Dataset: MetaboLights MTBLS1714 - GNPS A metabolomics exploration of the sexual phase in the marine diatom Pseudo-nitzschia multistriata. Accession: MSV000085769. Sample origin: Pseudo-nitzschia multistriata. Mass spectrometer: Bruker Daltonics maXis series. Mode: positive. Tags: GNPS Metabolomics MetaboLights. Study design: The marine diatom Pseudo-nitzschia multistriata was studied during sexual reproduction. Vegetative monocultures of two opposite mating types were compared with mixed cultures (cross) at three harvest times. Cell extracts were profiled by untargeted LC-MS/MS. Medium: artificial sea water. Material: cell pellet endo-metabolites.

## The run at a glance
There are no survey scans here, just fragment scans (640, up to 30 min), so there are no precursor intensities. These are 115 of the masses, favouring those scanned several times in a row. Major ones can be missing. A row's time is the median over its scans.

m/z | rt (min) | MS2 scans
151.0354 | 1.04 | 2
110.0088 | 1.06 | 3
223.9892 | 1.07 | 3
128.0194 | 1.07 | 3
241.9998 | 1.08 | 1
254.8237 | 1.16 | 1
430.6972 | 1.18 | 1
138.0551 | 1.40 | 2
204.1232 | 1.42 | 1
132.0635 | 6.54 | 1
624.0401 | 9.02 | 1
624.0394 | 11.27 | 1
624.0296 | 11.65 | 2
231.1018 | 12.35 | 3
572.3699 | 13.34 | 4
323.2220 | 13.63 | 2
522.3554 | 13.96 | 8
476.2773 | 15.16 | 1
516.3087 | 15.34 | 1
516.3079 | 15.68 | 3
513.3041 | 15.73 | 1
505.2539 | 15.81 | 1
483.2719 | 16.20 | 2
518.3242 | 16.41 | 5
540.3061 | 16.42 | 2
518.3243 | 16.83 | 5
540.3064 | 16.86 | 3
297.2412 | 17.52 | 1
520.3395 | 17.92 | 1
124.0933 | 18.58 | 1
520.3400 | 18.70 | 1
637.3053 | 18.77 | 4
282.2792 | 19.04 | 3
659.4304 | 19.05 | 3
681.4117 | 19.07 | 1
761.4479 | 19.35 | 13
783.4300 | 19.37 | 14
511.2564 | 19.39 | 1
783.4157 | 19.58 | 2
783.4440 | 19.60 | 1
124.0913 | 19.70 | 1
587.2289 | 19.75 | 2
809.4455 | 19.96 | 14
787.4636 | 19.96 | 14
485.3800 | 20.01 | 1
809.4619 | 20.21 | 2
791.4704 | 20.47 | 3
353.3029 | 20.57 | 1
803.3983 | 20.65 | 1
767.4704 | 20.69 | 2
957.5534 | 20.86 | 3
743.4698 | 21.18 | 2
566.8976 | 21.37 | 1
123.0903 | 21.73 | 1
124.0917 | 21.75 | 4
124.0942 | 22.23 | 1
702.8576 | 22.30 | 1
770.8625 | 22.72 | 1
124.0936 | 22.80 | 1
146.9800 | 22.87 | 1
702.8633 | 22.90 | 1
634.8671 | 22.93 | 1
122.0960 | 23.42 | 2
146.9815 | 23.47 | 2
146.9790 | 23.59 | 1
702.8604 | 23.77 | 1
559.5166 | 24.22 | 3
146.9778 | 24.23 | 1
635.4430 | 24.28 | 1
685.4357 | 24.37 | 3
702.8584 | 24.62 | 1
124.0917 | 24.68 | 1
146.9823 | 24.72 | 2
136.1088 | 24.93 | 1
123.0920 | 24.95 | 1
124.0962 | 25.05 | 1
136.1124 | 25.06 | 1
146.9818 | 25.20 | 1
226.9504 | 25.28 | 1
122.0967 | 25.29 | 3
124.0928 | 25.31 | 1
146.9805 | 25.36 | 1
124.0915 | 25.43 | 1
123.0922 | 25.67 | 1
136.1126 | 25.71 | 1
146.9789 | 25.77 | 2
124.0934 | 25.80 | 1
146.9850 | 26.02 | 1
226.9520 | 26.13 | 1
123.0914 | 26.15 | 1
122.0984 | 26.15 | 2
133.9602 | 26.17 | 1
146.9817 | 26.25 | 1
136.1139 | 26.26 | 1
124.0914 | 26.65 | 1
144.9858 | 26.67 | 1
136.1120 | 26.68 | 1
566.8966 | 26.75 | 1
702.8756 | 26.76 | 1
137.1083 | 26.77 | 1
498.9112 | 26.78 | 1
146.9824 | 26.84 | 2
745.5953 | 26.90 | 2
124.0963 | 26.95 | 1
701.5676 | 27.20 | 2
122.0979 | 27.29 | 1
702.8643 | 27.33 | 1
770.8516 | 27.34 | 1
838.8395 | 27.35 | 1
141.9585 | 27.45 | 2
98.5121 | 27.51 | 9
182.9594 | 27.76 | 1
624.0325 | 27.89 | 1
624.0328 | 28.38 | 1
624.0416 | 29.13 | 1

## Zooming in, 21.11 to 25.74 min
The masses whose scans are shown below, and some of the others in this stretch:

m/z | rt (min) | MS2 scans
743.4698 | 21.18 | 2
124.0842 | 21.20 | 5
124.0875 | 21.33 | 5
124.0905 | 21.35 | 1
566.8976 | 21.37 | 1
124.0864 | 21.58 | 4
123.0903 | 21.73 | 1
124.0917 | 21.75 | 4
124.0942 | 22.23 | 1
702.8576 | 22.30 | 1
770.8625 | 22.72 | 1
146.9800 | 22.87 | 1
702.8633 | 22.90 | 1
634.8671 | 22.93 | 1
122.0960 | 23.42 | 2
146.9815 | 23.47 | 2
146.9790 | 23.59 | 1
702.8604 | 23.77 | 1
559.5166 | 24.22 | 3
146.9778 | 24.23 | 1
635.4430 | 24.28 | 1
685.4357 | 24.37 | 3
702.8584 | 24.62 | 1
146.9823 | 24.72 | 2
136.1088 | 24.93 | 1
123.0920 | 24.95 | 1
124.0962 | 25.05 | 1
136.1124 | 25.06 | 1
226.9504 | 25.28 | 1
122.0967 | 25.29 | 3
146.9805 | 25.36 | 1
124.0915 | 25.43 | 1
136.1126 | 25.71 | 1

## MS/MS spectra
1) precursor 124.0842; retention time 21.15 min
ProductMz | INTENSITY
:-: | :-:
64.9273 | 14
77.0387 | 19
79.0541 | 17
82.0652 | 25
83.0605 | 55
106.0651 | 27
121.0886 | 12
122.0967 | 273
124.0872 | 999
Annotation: No annotation.

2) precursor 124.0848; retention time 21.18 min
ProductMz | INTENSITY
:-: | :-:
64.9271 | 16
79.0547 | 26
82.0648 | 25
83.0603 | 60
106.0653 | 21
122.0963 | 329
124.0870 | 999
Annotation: Low-mass fragments fit 83.0603 C4H7N2+, 82.0648 C5H8N+.

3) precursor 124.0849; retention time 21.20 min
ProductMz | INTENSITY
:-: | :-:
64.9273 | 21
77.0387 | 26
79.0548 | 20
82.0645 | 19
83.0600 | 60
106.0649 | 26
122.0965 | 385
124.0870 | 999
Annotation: Low-mass fragments fit 83.0600 C4H7N2+.

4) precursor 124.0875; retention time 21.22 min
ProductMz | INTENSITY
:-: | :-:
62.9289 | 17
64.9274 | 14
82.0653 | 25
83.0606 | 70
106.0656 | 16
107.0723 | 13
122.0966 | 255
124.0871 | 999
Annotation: Best ion formula, uncertain: C6H10N3+.

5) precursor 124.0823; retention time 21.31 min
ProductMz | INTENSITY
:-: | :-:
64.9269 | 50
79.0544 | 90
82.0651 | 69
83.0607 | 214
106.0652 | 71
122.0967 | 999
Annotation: No confident match or formula.

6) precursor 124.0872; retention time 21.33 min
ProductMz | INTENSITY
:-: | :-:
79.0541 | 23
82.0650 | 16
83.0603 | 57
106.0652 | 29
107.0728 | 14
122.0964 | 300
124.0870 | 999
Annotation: Best ion formula, uncertain: C6H10N3+.

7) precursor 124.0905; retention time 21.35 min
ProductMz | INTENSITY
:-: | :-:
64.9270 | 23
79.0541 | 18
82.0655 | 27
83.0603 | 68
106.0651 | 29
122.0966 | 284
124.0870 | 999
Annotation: Unknown.

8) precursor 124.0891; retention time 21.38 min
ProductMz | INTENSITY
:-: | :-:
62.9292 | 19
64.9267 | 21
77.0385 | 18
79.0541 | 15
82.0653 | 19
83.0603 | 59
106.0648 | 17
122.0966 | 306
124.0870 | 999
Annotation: Low-mass fragments fit 82.0653 C5H8N+.

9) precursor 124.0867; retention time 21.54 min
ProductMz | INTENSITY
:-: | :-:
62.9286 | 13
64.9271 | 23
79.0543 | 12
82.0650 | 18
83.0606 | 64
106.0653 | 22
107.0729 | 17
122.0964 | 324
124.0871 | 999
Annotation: Best ion formula, uncertain: C6H10N3+.

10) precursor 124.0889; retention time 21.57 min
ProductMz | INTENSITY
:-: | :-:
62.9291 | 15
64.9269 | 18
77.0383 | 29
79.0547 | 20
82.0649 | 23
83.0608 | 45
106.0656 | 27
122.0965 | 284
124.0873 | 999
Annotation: Low-mass fragments fit 83.0608 C4H7N2+, 79.0547 C6H7+.

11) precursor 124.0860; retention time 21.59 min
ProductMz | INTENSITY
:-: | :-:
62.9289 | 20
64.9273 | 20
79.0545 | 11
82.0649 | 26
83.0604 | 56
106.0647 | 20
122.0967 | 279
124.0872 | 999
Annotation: Low-mass fragments fit 83.0604 C4H7N2+, 82.0649 C5H8N+.

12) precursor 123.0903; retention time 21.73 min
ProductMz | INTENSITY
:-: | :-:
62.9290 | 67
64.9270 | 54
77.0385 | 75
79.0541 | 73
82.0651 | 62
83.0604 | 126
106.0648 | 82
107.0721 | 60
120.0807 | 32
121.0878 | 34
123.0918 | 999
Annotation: Composition C7H11N2+; not identified further. Confidence 0.92.
Assigned peaks:
- 77.0385: C6H5+ loss of CH6N2
- 79.0541: C6H7+ loss of CH4N2
- 82.0651: C5H8N+ loss of C2H3N
- 83.0604: C4H7N2+ loss of C3H4
- 106.0648: C7H8N+ loss of NH3
- 107.0721: C7H9N+•

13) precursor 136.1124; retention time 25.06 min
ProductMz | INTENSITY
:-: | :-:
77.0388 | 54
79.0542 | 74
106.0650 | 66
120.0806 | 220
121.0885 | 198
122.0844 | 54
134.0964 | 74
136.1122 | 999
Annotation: Composition C9H14N+; not identified further. Confidence 1.00.
Assigned peaks:
- 77.0388: C6H5+ loss of C3H9N
- 79.0542: C6H7+ loss of C3H7N
- 106.0650: C7H8N+ loss of C2H6
- 120.0806: C8H10N+ loss of CH4
- 121.0885: C8H11N+•
- 136.1122: C9H14N+ (precursor)

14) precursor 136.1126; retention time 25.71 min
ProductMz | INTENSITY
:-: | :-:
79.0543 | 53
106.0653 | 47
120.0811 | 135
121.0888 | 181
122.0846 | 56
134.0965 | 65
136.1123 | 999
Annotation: Composition C9H14N+; not identified further. Confidence 1.00. Likely class: Pyridines and derivatives.
Assigned peaks:
- 79.0543: C6H7+ loss of C3H7N
- 106.0653: C7H8N+ loss of C2H6
- 120.0811: C8H10N+ loss of CH4
- 121.0888: C8H11N+•
- 136.1123: C9H14N+ (precursor)

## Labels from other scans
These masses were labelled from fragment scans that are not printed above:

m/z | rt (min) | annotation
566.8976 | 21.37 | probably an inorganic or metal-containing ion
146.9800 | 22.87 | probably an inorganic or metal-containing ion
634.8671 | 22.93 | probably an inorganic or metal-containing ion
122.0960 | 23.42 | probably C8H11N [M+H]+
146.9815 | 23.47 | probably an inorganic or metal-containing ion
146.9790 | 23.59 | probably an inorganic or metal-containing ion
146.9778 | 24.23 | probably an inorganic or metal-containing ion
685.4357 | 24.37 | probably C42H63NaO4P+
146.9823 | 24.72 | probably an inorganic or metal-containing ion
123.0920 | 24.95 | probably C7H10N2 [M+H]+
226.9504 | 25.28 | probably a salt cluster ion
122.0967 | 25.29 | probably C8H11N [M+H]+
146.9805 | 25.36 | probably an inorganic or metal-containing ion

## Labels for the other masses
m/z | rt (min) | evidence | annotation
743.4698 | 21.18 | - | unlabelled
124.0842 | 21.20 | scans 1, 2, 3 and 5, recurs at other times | unlabelled (perhaps background, or a peak's tail)
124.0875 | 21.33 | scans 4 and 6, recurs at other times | tentatively C6H10N3+ (perhaps background, or a peak's tail)
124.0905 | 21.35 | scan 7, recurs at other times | unlabelled (perhaps background, or a peak's tail)
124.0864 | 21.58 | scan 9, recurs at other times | tentatively C6H10N3+ (perhaps background, or a peak's tail)
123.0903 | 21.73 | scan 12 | C7H11N2+
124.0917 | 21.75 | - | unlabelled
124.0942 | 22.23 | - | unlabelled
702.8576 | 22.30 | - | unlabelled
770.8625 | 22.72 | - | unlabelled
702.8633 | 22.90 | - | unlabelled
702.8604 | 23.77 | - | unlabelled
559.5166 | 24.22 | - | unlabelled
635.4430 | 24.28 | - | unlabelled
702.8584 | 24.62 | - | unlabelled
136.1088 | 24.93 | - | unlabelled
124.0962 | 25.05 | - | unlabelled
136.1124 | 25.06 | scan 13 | C9H14N+
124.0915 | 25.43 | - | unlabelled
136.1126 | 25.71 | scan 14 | C9H14N+